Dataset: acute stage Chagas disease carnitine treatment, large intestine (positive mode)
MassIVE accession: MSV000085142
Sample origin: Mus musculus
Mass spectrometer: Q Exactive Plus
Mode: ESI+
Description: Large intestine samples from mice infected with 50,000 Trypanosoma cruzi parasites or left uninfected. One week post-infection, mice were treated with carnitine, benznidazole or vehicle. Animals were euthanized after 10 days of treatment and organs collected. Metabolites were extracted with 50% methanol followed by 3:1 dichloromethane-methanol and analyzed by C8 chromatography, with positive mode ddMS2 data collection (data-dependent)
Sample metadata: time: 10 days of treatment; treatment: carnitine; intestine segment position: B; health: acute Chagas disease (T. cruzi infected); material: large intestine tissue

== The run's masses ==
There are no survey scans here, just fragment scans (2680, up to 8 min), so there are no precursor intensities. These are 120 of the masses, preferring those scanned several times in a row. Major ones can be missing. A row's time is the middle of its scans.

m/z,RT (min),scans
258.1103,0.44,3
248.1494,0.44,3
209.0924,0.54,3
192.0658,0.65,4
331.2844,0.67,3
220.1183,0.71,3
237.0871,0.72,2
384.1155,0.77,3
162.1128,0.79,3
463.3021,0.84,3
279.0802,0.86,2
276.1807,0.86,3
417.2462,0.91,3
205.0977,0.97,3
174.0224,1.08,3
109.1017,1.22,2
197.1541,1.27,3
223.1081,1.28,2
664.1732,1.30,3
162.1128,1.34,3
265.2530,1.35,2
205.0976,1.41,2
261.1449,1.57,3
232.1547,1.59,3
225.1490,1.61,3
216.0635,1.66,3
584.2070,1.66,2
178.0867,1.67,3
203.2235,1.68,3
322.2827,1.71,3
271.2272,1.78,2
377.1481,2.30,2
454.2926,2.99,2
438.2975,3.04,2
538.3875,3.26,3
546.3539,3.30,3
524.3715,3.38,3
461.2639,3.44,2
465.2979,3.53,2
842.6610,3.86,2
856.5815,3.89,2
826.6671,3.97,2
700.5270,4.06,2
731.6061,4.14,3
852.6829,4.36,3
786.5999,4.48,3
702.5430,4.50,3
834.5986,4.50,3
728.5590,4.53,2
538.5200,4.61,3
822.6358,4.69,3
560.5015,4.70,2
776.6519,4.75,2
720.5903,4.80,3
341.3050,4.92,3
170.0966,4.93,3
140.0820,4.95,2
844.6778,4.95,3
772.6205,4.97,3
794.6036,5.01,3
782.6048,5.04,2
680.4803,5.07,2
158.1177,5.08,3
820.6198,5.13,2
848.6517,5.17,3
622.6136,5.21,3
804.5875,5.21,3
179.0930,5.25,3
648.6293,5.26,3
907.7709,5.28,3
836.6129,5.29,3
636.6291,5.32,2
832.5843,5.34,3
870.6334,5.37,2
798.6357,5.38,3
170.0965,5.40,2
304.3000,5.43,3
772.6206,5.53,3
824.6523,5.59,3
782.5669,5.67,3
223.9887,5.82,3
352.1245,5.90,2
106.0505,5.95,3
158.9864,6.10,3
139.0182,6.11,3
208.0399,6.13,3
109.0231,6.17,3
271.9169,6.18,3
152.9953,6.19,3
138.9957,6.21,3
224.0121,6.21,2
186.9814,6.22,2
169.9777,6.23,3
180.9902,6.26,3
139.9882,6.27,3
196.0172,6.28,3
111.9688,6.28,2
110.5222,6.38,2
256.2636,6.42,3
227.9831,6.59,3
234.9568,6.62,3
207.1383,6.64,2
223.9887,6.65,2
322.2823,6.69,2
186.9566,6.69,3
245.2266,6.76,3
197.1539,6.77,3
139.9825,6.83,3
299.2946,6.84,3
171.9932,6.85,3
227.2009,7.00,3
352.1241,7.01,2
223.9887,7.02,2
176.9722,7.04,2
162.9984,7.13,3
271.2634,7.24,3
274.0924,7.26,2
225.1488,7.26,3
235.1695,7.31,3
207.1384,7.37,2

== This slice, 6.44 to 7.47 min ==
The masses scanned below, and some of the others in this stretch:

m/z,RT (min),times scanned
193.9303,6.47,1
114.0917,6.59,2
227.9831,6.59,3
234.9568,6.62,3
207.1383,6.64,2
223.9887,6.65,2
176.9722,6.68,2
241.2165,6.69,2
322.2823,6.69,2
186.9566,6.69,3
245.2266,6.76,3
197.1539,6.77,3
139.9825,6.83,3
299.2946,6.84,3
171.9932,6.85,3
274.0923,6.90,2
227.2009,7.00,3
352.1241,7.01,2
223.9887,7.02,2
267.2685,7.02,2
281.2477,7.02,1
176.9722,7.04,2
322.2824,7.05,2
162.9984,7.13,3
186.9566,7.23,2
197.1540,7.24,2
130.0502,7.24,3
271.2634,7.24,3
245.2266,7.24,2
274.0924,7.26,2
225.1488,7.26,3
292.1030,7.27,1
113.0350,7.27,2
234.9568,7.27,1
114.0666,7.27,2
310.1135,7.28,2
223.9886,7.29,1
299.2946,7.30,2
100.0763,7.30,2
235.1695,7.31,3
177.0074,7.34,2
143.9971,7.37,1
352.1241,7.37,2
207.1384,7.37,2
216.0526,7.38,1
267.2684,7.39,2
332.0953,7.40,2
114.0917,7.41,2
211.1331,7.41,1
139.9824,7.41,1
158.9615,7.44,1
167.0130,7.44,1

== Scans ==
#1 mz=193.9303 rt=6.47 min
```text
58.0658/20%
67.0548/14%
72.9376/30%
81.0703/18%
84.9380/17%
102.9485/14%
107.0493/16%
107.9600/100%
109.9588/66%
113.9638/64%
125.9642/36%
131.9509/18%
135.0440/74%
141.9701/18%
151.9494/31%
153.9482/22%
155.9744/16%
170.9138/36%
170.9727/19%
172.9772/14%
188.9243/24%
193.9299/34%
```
Likely inorganic or metal-containing ion. Confidence 0.80.

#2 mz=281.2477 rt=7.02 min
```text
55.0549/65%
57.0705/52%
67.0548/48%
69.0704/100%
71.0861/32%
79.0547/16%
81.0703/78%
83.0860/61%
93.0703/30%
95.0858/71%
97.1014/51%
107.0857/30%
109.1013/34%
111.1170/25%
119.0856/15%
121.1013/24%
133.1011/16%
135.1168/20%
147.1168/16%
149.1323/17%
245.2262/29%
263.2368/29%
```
C18H32O2, seen as [M+H]+: FA 18:2. Class: fatty acid.
Peaks: m/z 55.0549 C4H7+; m/z 57.0705 C4H9+; m/z 67.0548 C5H7+; m/z 69.0704 C5H9+; m/z 71.0861 C5H11+; m/z 79.0547 C6H7+; m/z 81.0703 C6H9+; m/z 83.0860 C6H11+; m/z 93.0703 C7H9+; m/z 95.0858 C7H11+; m/z 97.1014 C7H13+; m/z 107.0857 C8H11+; m/z 109.1013 C8H13+; m/z 111.1170 C8H15+; m/z 119.0856 C9H11+; m/z 121.1013 C9H13+; m/z 133.1011 C10H13+; m/z 135.1168 C10H15+; m/z 147.1168 C11H15+; m/z 149.1323 C11H17+; m/z 245.2262 C18H29+ (2 H2O lost); m/z 263.2368 C18H31O+ (H2O lost)

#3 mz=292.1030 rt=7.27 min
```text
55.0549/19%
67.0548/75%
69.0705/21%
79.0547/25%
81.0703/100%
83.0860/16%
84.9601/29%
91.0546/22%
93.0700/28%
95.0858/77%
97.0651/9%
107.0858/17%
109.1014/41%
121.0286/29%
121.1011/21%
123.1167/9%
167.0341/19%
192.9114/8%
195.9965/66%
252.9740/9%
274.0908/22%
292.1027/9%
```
Composition C11H18NO8+; not identified further. This scan alone may not settle the call. Confidence 0.91.
Peaks: m/z 55.0549 C4H7+; m/z 67.0548 C5H7+; m/z 69.0705 C5H9+; m/z 79.0547 C6H7+; m/z 81.0703 C6H9+; m/z 83.0860 C6H11+; m/z 91.0546 C7H7+; m/z 93.0700 C7H9+; m/z 95.0858 C7H11+; m/z 97.0651 C6H9O+; m/z 107.0858 C8H11+; m/z 109.1014 C8H13+; m/z 121.0286 C7H5O2+; m/z 121.1011 C9H13+; m/z 123.1167 C9H15+; m/z 167.0341 C8H7O4+; m/z 292.1027 C11H18NO8+ precursor

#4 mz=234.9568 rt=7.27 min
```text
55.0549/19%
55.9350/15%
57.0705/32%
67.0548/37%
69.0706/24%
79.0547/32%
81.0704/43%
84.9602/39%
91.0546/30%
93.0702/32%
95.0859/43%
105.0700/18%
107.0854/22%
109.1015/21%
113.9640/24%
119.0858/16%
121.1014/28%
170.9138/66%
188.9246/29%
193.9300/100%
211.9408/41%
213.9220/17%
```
Likely inorganic or metal-containing ion. This scan alone may not settle the call. Confidence 0.78.

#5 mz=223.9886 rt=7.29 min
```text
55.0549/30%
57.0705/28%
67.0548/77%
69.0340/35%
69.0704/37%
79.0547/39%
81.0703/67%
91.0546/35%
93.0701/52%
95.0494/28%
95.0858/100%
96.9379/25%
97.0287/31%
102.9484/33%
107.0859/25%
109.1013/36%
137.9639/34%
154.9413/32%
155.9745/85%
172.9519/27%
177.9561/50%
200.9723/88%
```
Likely inorganic or metal-containing ion. This scan alone may not settle the call. Confidence 0.78.

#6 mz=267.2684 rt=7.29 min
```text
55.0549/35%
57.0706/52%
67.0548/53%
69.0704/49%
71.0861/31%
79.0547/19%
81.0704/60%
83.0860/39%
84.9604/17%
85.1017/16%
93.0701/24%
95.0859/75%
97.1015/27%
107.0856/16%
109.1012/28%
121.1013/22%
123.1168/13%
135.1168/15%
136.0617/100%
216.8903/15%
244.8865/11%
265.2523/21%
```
Composition C18H35O+; not identified further. Confidence 1.00.
Peaks: m/z 55.0549 C4H7+; m/z 57.0706 C4H9+; m/z 67.0548 C5H7+; m/z 69.0704 C5H9+; m/z 71.0861 C5H11+; m/z 79.0547 C6H7+; m/z 81.0704 C6H9+; m/z 83.0860 C6H11+; m/z 85.1017 C6H13+; m/z 93.0701 C7H9+; m/z 95.0859 C7H11+; m/z 97.1015 C7H13+; m/z 107.0856 C8H11+; m/z 109.1012 C8H13+; m/z 121.1013 C9H13+; m/z 123.1168 C9H15+; m/z 135.1168 C10H15+

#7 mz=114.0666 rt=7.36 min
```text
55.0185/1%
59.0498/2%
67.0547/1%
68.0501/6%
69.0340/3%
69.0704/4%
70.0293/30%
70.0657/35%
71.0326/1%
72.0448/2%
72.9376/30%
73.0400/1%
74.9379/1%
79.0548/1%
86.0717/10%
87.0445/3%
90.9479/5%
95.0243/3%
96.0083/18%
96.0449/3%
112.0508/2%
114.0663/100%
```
Tentative composition C4H8N3O+.

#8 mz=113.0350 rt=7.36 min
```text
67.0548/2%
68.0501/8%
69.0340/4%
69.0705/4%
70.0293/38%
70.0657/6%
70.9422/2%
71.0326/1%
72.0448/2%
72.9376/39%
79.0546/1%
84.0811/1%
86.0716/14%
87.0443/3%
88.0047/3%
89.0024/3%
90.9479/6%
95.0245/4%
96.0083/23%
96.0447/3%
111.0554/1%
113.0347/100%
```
Composition C4H5N2O2+; not identified further.

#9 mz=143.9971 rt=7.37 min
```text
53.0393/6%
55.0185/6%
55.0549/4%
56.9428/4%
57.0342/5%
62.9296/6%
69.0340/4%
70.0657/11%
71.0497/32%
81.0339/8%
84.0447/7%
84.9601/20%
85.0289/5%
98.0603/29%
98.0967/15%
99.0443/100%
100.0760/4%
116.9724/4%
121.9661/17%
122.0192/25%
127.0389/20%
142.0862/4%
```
Likely inorganic or metal-containing ion. This scan alone may not settle the call. Confidence 0.78.

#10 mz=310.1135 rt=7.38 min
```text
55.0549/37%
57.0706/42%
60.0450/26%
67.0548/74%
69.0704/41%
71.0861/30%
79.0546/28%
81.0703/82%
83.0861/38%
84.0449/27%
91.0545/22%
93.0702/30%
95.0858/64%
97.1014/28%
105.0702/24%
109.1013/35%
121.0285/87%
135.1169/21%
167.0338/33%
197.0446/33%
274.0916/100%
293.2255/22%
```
Tentatively CC(=O)NC(C(O)C(O)CO)C1OC(O)(C(=O)O)CC1O or a related isomer (C11H19NO9, [M+H]+). Confidence 0.50. Likely class: Organooxygen compounds.
Peaks: m/z 55.0549 C4H7+; m/z 57.0706 C4H9+; m/z 60.0450 C2H6NO+; m/z 67.0548 C5H7+; m/z 69.0704 C5H9+; m/z 71.0861 C5H11+; m/z 79.0546 C6H7+; m/z 81.0703 C6H9+; m/z 83.0861 C6H11+; m/z 84.0449 C4H6NO+; m/z 91.0545 C7H7+; m/z 93.0702 C7H9+; m/z 95.0858 C7H11+; m/z 97.1014 C7H13+; m/z 105.0702 C8H9+; m/z 109.1013 C8H13+; m/z 121.0285 C7H5O2+; m/z 135.1169 C10H15+; m/z 167.0338 C8H7O4+; m/z 197.0446 C9H9O5+; m/z 274.0916 C11H16NO7+ (2 H2O lost)

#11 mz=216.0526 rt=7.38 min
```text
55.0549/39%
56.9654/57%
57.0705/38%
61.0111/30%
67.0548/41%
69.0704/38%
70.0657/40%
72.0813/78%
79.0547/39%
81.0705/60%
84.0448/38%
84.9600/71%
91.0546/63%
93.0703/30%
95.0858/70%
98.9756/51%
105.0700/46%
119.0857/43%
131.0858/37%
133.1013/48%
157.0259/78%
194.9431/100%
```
By mass alone: 84.0448 C4H6NO+, 81.0705 C6H9+, 79.0547 C6H7+, 72.0813 C4H10N+, 70.0657 C4H8N+, 69.0704 C5H9+, 67.0548 C5H7+, 57.0705 C4H9+, 55.0549 C4H7+. Possible markers: 84.0448 (glutamate or glutamine fragment), 70.0657 (proline immonium).

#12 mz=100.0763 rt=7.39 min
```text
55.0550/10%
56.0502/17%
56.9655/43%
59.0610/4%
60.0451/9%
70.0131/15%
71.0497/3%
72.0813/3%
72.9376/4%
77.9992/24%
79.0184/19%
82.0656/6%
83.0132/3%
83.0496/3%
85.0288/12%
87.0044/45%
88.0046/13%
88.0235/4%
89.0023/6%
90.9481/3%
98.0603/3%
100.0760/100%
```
C5H10NO+; most likely C5H9NO as [M+H]+. No structure assigned.

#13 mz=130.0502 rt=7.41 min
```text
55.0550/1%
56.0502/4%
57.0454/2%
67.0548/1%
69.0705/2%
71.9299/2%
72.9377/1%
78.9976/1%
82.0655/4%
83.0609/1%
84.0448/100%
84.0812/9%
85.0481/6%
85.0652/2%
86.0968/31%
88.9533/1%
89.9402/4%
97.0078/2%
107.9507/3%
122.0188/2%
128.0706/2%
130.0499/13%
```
[M+H]+ of C5H7NO3; probably Pyroglutamic acid, O=C1CCC(C(=O)O)N1 or a near isomer. Confidence 0.78. Likely class: Carboxylic acids and derivatives.
Peaks: m/z 84.0448 C4H6NO+ (CH2O2 lost); m/z 130.0499 C5H8NO3+ precursor
Possible structures for C5H7NO3 [M+H]+ (probability): Pyroglutamic acid, O=C1CCC(C(=O)O)N1: 44%; 4-hydroxy-2,3-dihydro-1H-pyrrole-2-carboxylic acid, O=C(O)C1CC(O)=CN1: 3%; not listed: 53%

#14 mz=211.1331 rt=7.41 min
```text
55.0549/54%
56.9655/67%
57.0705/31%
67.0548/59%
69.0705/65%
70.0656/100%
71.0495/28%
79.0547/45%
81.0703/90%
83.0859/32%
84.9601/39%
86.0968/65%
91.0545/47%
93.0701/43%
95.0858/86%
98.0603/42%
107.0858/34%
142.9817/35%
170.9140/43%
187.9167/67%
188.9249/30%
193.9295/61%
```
By mass alone: 107.0858 C8H11+, 95.0858 C7H11+, 93.0701 C7H9+, 91.0545 C7H7+, 86.0968 C5H12N+, 83.0859 C6H11+, 81.0703 C6H9+, 79.0547 C6H7+, 71.0495 C4H7O+, 69.0705 C5H9+, 67.0548 C5H7+, 57.0705 C4H9+, 55.0549 C4H7+. Possible markers: 91.0545 (benzyl or tropylium), 86.0968 (leucine or isoleucine immonium).

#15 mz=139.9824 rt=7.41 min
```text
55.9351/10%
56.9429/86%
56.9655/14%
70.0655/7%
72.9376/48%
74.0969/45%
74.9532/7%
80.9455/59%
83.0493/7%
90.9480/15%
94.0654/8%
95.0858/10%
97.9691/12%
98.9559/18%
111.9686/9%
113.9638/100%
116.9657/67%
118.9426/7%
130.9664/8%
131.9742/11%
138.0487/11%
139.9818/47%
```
Likely inorganic or metal-containing ion. Confidence 0.80.

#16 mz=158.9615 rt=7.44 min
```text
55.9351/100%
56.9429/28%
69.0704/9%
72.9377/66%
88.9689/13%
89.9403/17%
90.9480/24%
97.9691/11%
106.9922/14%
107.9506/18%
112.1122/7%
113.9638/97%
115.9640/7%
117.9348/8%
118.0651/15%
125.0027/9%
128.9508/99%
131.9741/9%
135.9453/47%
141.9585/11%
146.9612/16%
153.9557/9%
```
Likely salt cluster ion. Confidence 0.80.

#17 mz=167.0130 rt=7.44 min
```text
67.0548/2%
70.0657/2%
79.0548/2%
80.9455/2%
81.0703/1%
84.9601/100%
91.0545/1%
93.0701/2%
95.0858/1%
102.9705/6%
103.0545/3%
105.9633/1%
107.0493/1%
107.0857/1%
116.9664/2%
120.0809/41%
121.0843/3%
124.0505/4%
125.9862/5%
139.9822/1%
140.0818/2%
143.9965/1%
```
Probably not a sample metabolite as such: calcium adduct ion, CaC5H7N2O2+. Confidence 0.86.

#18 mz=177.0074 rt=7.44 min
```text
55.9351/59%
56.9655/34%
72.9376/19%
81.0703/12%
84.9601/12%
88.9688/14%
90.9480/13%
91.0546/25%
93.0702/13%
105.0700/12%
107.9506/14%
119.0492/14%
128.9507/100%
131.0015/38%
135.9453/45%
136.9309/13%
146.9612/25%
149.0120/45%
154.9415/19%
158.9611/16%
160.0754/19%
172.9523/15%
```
Probably not a sample metabolite as such: iron adduct ion, FeC2H9N4O2+. Confidence 0.94.

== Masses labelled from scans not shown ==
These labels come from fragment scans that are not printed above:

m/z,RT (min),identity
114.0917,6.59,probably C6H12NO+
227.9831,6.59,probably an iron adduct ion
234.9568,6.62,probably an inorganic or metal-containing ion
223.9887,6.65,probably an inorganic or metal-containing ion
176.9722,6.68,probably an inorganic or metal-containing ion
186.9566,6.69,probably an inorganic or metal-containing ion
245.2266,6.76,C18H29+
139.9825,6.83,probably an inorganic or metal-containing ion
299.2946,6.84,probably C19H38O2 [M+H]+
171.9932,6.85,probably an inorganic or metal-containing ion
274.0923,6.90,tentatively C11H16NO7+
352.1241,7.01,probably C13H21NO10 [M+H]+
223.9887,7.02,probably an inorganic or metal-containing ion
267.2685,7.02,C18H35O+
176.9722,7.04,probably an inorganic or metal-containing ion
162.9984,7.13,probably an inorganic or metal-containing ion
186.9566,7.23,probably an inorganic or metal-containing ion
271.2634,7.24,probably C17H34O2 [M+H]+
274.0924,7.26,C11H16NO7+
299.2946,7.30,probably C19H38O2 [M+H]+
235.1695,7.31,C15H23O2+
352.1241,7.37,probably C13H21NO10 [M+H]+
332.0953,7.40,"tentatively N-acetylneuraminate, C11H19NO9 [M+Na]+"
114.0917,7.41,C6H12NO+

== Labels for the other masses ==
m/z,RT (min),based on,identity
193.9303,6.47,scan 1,probably an inorganic or metal-containing ion
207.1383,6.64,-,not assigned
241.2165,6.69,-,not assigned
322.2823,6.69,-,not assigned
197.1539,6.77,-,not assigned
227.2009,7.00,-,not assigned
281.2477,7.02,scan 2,"putatively FA 18:2, C18H32O2 [M+H]+"
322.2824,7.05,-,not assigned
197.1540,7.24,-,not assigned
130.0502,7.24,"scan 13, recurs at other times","likely Pyroglutamic acid or an isomer, C5H7NO3 [M+H]+ (perhaps background, or a peak's tail)"
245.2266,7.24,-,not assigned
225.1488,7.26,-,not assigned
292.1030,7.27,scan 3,probably C11H18NO8+
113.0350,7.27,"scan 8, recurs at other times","probably C4H5N2O2+ (perhaps background, or a peak's tail)"
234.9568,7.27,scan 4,probably an inorganic or metal-containing ion
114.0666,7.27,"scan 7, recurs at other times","tentatively C4H8N3O+ (perhaps background, or a peak's tail)"
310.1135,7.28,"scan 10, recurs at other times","tentatively CC(=O)NC(C(O)C(O)CO)C1OC(O)(C(=O)O)CC1O or an isomer, C11H19NO9 [M+H]+ (perhaps background, or a peak's tail)"
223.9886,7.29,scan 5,probably an inorganic or metal-containing ion
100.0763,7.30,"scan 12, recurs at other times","probably C5H9NO [M+H]+ (perhaps background, or a peak's tail)"
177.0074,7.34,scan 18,probably an iron adduct ion
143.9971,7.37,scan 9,probably an inorganic or metal-containing ion
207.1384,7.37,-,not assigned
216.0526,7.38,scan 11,not assigned
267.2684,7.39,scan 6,C18H35O+
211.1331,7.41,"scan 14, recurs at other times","not assigned (perhaps background, or a peak's tail)"
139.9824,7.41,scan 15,probably an inorganic or metal-containing ion
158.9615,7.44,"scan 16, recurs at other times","probably a salt cluster ion (perhaps background, or a peak's tail)"
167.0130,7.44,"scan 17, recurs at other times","probably a calcium adduct ion (perhaps background, or a peak's tail)"